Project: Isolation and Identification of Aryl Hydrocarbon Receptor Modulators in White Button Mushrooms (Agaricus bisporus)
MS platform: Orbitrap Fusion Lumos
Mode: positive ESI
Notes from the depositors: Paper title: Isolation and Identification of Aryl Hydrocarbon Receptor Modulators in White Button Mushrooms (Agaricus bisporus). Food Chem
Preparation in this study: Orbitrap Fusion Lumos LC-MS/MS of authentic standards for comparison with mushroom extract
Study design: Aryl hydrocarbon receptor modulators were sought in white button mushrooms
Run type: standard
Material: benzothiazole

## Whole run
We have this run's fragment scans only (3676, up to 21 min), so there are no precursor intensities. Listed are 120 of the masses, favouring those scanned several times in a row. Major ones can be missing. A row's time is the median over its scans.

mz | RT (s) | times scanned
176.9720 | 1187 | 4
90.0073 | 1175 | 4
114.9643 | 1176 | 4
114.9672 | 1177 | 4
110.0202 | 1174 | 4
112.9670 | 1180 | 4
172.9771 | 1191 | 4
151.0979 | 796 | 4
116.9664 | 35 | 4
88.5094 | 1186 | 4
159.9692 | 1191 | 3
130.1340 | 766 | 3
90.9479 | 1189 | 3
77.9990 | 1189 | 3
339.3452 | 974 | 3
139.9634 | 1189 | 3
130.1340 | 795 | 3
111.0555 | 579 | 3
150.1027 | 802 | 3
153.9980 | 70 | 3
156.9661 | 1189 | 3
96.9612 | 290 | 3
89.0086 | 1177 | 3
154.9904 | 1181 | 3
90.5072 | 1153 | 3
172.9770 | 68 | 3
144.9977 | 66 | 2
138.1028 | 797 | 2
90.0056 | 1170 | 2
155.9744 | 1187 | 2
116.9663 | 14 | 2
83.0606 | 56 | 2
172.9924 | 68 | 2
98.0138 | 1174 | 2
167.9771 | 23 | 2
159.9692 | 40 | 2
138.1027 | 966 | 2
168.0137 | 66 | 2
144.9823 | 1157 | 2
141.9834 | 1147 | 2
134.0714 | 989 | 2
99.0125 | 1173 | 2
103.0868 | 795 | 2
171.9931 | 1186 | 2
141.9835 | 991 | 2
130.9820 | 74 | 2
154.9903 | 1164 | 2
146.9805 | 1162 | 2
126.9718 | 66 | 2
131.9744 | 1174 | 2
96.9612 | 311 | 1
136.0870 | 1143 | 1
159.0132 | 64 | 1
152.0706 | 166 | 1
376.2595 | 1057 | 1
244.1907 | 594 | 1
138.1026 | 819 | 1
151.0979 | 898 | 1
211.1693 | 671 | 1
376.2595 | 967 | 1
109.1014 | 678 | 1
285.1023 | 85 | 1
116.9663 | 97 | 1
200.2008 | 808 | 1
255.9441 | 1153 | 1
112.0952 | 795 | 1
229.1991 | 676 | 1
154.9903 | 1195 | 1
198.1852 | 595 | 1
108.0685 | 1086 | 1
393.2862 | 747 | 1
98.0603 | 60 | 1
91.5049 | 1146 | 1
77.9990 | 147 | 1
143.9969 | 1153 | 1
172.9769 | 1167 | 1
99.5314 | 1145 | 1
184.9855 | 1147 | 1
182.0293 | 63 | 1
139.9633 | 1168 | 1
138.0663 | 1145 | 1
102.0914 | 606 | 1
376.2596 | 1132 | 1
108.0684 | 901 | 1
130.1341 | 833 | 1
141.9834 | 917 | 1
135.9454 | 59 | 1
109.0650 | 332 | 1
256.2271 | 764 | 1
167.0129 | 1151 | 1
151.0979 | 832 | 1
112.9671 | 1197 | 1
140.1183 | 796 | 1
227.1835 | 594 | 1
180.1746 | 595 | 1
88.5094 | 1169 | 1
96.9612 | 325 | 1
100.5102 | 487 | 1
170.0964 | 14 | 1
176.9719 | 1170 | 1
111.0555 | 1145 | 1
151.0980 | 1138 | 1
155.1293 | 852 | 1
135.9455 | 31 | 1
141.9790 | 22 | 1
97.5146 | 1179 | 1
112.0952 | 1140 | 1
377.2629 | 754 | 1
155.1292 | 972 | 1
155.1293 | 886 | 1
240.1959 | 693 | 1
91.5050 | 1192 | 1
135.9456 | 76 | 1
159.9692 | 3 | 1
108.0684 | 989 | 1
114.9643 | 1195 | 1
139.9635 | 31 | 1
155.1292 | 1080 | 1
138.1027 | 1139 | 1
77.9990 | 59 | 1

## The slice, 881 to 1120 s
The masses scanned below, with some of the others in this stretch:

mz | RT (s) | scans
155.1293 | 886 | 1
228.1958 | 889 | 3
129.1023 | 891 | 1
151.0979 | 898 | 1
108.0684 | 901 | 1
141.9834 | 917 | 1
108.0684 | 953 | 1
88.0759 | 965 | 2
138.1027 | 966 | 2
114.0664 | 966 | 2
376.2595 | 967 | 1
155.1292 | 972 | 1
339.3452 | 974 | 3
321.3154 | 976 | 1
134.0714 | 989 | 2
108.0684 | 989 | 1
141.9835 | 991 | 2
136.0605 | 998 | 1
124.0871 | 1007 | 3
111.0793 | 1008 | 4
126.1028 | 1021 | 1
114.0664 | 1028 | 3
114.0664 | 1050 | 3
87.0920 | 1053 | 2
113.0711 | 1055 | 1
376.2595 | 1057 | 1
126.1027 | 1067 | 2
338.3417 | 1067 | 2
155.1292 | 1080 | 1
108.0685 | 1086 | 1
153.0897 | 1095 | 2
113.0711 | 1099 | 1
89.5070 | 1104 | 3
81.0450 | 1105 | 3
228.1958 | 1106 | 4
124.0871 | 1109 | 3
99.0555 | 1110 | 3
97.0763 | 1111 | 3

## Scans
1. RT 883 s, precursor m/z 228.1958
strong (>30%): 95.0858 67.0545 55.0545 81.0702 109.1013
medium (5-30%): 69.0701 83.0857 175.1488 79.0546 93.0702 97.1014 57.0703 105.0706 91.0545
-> The ion is C13H26NO2+. Confidence 1.00.
Peak assignments:
55.0545 = C4H7+
57.0703 = C4H9+
67.0545 = C5H7+
69.0701 = C5H9+
79.0546 = C6H7+
81.0702 = C6H9+
83.0857 = C6H11+
91.0545 = C7H7+
93.0702 = C7H9+
95.0858 = C7H11+
97.1014 = C7H13+
105.0706 = C8H9+
109.1013 = C8H13+
175.1488 = C13H19+ (2 H2O + NH3 lost)

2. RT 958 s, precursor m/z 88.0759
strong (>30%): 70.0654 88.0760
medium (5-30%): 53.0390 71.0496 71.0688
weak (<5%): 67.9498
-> Ion C4H10NO+, likely [M+H]+ of C4H9NO; structure open. Confidence 0.84.
Ranked candidates for C4H9NO [M+H]+:
8% 3-aminobut-3-en-2-ol, C=C(N)C(C)O
3% 2-(methylideneamino)propan-1-ol, C=NC(C)CO
89% something else
Peak assignments:
53.0390 = C4H5+ (H2O + NH3 lost)
70.0654 = C4H8N+ (H2O lost)
71.0496 = C4H7O+ (NH3 lost)
88.0760 = C4H10NO+ (precursor)

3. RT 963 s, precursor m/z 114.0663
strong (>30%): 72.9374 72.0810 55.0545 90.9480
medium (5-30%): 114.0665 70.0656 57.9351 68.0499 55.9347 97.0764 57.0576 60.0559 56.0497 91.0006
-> Ion formula probably C4H8N3O+. The call may need more than this one scan. Some main peaks are unassigned, so the spectrum may be mixed.

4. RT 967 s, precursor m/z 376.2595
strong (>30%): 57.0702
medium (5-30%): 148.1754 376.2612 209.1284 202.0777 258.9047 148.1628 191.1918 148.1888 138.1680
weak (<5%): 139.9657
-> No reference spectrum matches. Candidate ion formulas, none certain: C21H34N3O3+ 0.29. By mass alone: 57.0702 C4H9+.

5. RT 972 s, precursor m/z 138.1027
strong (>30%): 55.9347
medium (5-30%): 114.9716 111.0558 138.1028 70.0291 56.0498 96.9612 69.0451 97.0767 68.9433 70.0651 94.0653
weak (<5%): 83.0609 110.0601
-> The ion is C7H12N3+. This ion alone may not settle the call. Some main peaks are unassigned, so the spectrum may be mixed.

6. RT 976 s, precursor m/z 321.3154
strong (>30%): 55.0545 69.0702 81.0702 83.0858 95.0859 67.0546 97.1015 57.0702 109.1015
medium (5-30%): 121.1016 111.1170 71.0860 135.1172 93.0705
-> The ion is C22H41O+. Confidence 1.00. Likely class: Fatty Acyls.
Peak assignments:
55.0545 = C4H7+
57.0702 = C4H9+
67.0546 = C5H7+
69.0702 = C5H9+
71.0860 = C5H11+
81.0702 = C6H9+
83.0858 = C6H11+
93.0705 = C7H9+
95.0859 = C7H11+
97.1015 = C7H13+
109.1015 = C8H13+
111.1170 = C8H15+
121.1016 = C9H13+
135.1172 = C10H15+

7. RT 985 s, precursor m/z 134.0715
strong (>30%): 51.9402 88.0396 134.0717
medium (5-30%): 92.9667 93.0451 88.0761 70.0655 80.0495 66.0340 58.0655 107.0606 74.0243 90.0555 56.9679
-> Ion formula probably C7H8N3+. The call may need more than this one scan. Some main peaks are unassigned, so the spectrum may be mixed.

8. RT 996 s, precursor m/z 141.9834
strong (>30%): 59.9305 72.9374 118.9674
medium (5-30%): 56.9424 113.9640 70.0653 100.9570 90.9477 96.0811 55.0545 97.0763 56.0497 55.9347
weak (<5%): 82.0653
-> Reads as inorganic or metal-containing ion. Confidence 0.80.

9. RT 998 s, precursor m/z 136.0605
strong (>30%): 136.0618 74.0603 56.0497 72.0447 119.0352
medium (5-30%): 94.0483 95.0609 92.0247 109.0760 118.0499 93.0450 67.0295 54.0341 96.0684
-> Ion C4H10NO4+, likely [M+H]+ of C4H9NO4; structure open. Confidence 0.87. Likely class: Carboxylic acids and derivatives.
Peak assignments:
54.0341 = C3H4N+
56.0497 = C3H6N+ (CH4O4 lost)
72.0447 = C3H6NO+ (CH2O2 + H2O lost)
74.0603 = C3H8NO+ (CH2O3 lost)
118.0499 = C4H8NO3+ (H2O lost)
136.0618 = C4H10NO4+ (precursor)

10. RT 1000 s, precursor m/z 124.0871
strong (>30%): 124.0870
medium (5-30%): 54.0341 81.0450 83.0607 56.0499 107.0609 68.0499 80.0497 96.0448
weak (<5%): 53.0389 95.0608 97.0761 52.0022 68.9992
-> The ion is C6H10N3+. Confidence 1.00.
Peak assignments:
53.0389 = C4H5+ (C2H5N3 lost)
54.0341 = C3H4N+ (C3H6N2 lost)
56.0499 = C3H6N+ (C3H4N2 lost)
68.0499 = C4H6N+ (C2H4N2 lost)
80.0497 = C5H6N+ (CH4N2 lost)
81.0450 = C4H5N2+ (C2H5N lost)
83.0607 = C4H7N2+ (C2H3N lost)
95.0608 = C5H7N2+ (CH3N lost)
97.0761 = C5H9N2+ (HCN lost)
107.0609 = C6H7N2+ (NH3 lost)
124.0870 = C6H10N3+ (precursor)

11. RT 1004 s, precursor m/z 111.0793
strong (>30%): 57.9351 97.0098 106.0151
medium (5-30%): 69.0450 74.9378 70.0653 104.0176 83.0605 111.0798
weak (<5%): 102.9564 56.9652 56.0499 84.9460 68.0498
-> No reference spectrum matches. No confident formula. By mass alone: 83.0605 C4H7N2+, 70.0653 C4H8N+, 69.0450 C3H5N2+.

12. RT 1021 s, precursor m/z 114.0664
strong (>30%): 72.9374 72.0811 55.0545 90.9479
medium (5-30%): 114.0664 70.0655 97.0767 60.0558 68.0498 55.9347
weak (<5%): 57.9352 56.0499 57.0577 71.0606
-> Ion formula probably C4H8N3O+. The call may need more than this one scan.

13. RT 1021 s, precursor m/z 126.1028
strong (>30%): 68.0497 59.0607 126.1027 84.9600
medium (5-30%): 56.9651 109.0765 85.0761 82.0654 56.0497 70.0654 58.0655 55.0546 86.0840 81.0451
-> Ion C6H12N3+, likely [M+H]+ of C6H11N3; structure open. Confidence 0.90.
Peak assignments:
55.0546 = C4H7+ (C2H5N3 lost)
56.0497 = C3H6N+ (C3H6N2 lost)
58.0655 = C3H8N+ (C3H4N2 lost)
59.0607 = C2H7N2+ (C4H5N lost)
68.0497 = C4H6N+ (C2H6N2 lost)
70.0654 = C4H8N+ (C2H4N2 lost)
81.0451 = C4H5N2+ (C2H7N lost)
82.0654 = C5H8N+ (CH4N2 lost)
85.0761 = C4H9N2+ (C2H3N lost)
109.0765 = C6H9N2+ (NH3 lost)
126.1027 = C6H12N3+ (precursor)

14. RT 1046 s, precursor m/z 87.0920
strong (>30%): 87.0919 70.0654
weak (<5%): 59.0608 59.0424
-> The ion is C4H11N2+. Confidence 0.98.
Ranked candidates for C4H10N2 [M+H]+:
14% 3-iminobutan-2-amine, CC(=N)C(C)N
6% 2-methylcyclopropane-1,1-diamine, CC1CC1(N)N
80% something else
Peak assignments:
59.0608 = C2H7N2+ (C2H4 lost)
70.0654 = C4H8N+ (NH3 lost)
87.0919 = C4H11N2+ (precursor)

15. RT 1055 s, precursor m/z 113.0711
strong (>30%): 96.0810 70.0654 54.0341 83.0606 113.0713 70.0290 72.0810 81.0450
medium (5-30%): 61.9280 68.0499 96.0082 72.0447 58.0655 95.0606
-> The ion is C5H9N2O+. Confidence 0.94.
Peak assignments:
54.0341 = C3H4N+ (C2H5NO lost)
58.0655 = C3H8N+ (C2HNO lost)
68.0499 = C4H6N+ (CH3NO lost)
70.0290 = C3H4NO+ (C2H5N lost)
70.0654 = C4H8N+ (HNCO lost)
72.0447 = C3H6NO+ (C2H3N lost)
81.0450 = C4H5N2+ (CH4O lost)
83.0606 = C4H7N2+ (CH2O lost)
95.0606 = C5H7N2+ (H2O lost)
113.0713 = C5H9N2O+ (precursor)

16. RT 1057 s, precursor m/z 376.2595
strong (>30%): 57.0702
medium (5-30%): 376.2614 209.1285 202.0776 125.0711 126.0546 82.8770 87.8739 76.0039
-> Tentatively CC(C)(C)C(=O)Nc1cc(NC(=O)C(C)(C)C)cc(NC(=O)C(C)(C)C)c1 or a related isomer (C21H33N3O3, [M+H]+). Confidence 0.50.
Ranked candidates for C21H33N3O3 [M+H]+:
38% CC(C)(C)C(=O)Nc1cc(NC(=O)C(C)(C)C)cc(NC(=O)C(C)(C)C)c1
7% CC(C)CC(=O)Nc1cc(NC(=O)C(C)(C)C)cc(NC(=O)C(C)(C)C)c1
3% CC(C)(C)C(=O)Nc1cccc(NC(=O)C(C)(C)C)c1NC(=O)C(C)(C)C
3% CC(C)(C)C(=O)Nc1ccc(NC(=O)C(C)(C)C)c(NC(=O)C(C)(C)C)c1
49% something else
Peak assignments:
57.0702 = C4H9+
76.0039 = CH2NO3+
125.0711 = C6H9N2O+
126.0546 = C6H8NO2+
202.0776 = C16H10+•
209.1285 = C11H17N2O2+
376.2614 = C21H34N3O3+ (precursor)

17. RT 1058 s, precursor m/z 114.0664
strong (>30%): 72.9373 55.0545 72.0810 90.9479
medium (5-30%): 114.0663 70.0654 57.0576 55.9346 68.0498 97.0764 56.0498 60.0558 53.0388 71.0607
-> Ion formula probably C4H8N3O+. The call may need more than this one scan.

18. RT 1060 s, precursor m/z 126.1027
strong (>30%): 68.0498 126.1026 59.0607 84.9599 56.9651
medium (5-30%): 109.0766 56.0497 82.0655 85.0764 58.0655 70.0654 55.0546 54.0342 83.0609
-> Ion C6H12N3+, likely [M+H]+ of C6H11N3; structure open. Confidence 0.90.
Peak assignments:
54.0342 = C3H4N+ (C3H8N2 lost)
55.0546 = C4H7+ (C2H5N3 lost)
56.0497 = C3H6N+ (C3H6N2 lost)
58.0655 = C3H8N+ (C3H4N2 lost)
59.0607 = C2H7N2+ (C4H5N lost)
68.0498 = C4H6N+ (C2H6N2 lost)
70.0654 = C4H8N+ (C2H4N2 lost)
82.0655 = C5H8N+ (CH4N2 lost)
83.0609 = C4H7N2+ (C2H5N lost)
85.0764 = C4H9N2+ (C2H3N lost)
109.0766 = C6H9N2+ (NH3 lost)
126.1026 = C6H12N3+ (precursor)

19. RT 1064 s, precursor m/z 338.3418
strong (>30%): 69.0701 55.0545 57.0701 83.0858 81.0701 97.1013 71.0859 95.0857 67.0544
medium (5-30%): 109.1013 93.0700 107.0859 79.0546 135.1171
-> Ion C22H44NO+, likely [M+H]+ of C22H43NO; structure open. Confidence 0.96.
Peak assignments:
55.0545 = C4H7+
57.0701 = C4H9+
67.0544 = C5H7+
69.0701 = C5H9+
71.0859 = C5H11+
79.0546 = C6H7+
81.0701 = C6H9+
83.0858 = C6H11+
93.0700 = C7H9+
95.0857 = C7H11+
97.1013 = C7H13+
107.0859 = C8H11+
109.1013 = C8H13+
135.1171 = C10H15+

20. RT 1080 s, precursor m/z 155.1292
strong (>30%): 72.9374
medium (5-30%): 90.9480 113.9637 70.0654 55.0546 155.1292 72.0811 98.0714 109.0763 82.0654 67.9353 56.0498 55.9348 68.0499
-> Ion formula probably C7H15N4+. Some main peaks are unassigned, so the spectrum may be mixed.

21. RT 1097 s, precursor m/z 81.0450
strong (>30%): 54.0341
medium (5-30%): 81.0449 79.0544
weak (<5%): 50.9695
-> Ion formula probably C4H5N2+. A better scan would help confirm this. Confidence 0.87.
Ranked candidates for C4H4N2 [M+H]+:
23% Pyrazine, c1cnccn1
13% Pyrimidine, c1cncnc1
4% Pyridazine, c1ccnnc1
60% something else
Peak assignments:
54.0341 = C3H4N+ (HCN lost)
81.0449 = C4H5N2+ (precursor)

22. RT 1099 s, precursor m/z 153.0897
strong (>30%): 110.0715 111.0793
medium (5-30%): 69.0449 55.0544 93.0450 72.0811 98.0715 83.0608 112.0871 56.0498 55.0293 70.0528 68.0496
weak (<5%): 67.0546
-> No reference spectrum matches. No confident formula. Precursor loses C2H2O to 111.0793. By mass alone: 112.0871 C5H10N3+, 110.0715 C5H8N3+, 98.0715 C4H8N3+, 93.0450 C5H5N2+, 83.0608 C4H7N2+, 72.0811 C4H10N+, 55.0544 C4H7+. Often a marker: 110.0715 (histidine immonium); isomers are possible.

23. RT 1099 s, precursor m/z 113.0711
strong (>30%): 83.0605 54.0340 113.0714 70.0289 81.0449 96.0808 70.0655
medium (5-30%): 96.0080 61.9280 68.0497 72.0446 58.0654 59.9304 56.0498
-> Ion C5H9N2O+, likely [M+H]+ of C5H8N2O; structure open. Confidence 0.86.
Peak assignments:
54.0340 = C3H4N+ (C2H5NO lost)
56.0498 = C3H6N+ (C2H3NO lost)
58.0654 = C3H8N+ (C2HNO lost)
68.0497 = C4H6N+ (CH3NO lost)
70.0289 = C3H4NO+ (C2H5N lost)
70.0655 = C4H8N+ (HNCO lost)
72.0446 = C3H6NO+ (C2H3N lost)
81.0449 = C4H5N2+ (CH4O lost)
83.0605 = C4H7N2+ (CH2O lost)
113.0714 = C5H9N2O+ (precursor)

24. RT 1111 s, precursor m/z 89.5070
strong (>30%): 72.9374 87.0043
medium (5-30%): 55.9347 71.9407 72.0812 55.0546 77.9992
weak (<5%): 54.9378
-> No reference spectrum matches. No confident formula.

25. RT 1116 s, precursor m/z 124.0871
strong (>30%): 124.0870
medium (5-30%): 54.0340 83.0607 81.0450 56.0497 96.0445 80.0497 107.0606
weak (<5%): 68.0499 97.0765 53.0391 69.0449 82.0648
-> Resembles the [M+H]+ spectrum of 5-methylcytosine (Cc1cnc(=O)[nH]c1N, m/z 126.0662); the precursor differs by +CH2 -O. Likely C6H9N3, observed as [M+H]+. The link is tentative.
Peak assignments:
54.0340 = C3H4N+ (C3H6N2 lost)
56.0497 = C3H6N+ (C3H4N2 lost)
69.0449 = C3H5N2+ (C3H5N lost)
80.0497 = C5H6N+ (CH4N2 lost)
81.0450 = C4H5N2+ (C2H5N lost)
83.0607 = C4H7N2+ (C2H3N lost)
107.0606 = C6H7N2+ (NH3 lost)
124.0870 = C6H10N3+ (precursor)

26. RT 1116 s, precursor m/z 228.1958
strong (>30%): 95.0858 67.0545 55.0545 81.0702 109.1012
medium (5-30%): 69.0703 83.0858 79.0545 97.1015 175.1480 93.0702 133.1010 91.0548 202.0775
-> The ion is C13H26NO2+. Confidence 1.00.
Peak assignments:
55.0545 = C4H7+
67.0545 = C5H7+
69.0703 = C5H9+
79.0545 = C6H7+
81.0702 = C6H9+
83.0858 = C6H11+
91.0548 = C7H7+
93.0702 = C7H9+
95.0858 = C7H11+
97.1015 = C7H13+
109.1012 = C8H13+
133.1010 = C10H13+
175.1480 = C13H19+ (2 H2O + NH3 lost)

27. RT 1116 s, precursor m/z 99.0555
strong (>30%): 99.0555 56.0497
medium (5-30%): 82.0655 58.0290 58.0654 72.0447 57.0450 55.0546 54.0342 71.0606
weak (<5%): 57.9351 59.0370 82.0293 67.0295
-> Ion formula probably C4H7N2O+. Confidence 0.75.
Peak assignments:
54.0342 = C3H4N+ (CH3NO lost)
56.0497 = C3H6N+ (HNCO lost)
57.0450 = C2H5N2+ (C2H2O lost)
58.0290 = C2H4NO+ (C2H3N lost)
67.0295 = C3H3N2+ (CH4O lost)
71.0606 = C3H7N2+ (CO lost)
72.0447 = C3H6NO+ (HCN lost)
82.0293 = C4H4NO+ (NH3 lost)
99.0555 = C4H7N2O+ (precursor)

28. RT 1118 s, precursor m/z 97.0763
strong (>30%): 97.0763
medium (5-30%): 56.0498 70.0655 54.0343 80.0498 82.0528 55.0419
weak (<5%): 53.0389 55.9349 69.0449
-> The ion is C5H9N2+. Confidence 1.00.
Peak assignments:
53.0389 = C4H5+ (CH4N2 lost)
54.0343 = C3H4N+ (C2H5N lost)
56.0498 = C3H6N+ (C2H3N lost)
69.0449 = C3H5N2+ (C2H4 lost)
70.0655 = C4H8N+ (HCN lost)
80.0498 = C5H6N+ (NH3 lost)
97.0763 = C5H9N2+ (precursor)

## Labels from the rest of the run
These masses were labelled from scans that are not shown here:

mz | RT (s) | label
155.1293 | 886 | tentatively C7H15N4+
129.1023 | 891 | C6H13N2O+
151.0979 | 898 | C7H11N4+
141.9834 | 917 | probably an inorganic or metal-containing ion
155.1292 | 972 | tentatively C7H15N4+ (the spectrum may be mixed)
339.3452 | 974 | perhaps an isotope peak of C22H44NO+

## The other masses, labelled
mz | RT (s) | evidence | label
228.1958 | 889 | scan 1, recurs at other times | C13H26NO2+ (perhaps background, or a peak's tail)
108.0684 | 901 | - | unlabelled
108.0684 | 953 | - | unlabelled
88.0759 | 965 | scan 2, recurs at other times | probably C4H9NO [M+H]+ (perhaps background, or a peak's tail)
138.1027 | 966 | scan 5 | probably C7H12N3+ (the spectrum may be mixed)
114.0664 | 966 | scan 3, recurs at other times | tentatively C4H8N3O+ (the spectrum may be mixed) (perhaps background, or a peak's tail)
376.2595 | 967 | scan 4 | unlabelled
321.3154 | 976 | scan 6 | C22H41O+
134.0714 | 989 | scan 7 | tentatively C7H8N3+ (the spectrum may be mixed)
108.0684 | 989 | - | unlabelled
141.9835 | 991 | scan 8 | probably an inorganic or metal-containing ion
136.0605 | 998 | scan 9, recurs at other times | probably C4H9NO4 [M+H]+ (perhaps background, or a peak's tail)
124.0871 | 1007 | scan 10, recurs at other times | C6H10N3+ (perhaps background, or a peak's tail)
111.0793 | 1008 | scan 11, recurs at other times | unlabelled (perhaps background, or a peak's tail)
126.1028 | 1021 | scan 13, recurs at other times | probably C6H11N3 [M+H]+ (perhaps background, or a peak's tail)
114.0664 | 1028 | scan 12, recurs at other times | tentatively C4H8N3O+ (perhaps background, or a peak's tail)
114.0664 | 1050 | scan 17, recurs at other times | tentatively C4H8N3O+ (perhaps background, or a peak's tail)
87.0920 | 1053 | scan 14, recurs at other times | C4H11N2+ (perhaps background, or a peak's tail)
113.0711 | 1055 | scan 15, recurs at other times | C5H9N2O+ (perhaps background, or a peak's tail)
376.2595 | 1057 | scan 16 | tentatively CC(C)(C)C(=O)Nc1cc(NC(=O)C(C)(C)C)cc(NC(=O)C(C)(C)C)c1 or an isomer, C21H33N3O3 [M+H]+, usually a lab contaminant
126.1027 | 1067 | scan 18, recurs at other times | probably C6H11N3 [M+H]+ (perhaps background, or a peak's tail)
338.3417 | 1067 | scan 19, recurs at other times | probably C22H43NO [M+H]+ (perhaps background, or a peak's tail)
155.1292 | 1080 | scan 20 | tentatively C7H15N4+ (the spectrum may be mixed)
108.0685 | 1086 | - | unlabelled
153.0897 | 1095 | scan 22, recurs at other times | unlabelled (perhaps background, or a peak's tail)
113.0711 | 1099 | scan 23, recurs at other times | probably C5H8N2O [M+H]+ (perhaps background, or a peak's tail)
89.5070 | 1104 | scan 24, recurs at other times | unlabelled (perhaps background, or a peak's tail)
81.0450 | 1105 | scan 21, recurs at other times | tentatively C4H5N2+ (perhaps background, or a peak's tail)
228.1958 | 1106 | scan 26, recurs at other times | C13H26NO2+ (perhaps background, or a peak's tail)
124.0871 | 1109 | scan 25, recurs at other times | probably C6H9N3 [M+H]+ (perhaps background, or a peak's tail)
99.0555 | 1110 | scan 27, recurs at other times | tentatively C4H7N2O+ (perhaps background, or a peak's tail)
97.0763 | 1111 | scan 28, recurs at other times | C5H9N2+ (perhaps background, or a peak's tail)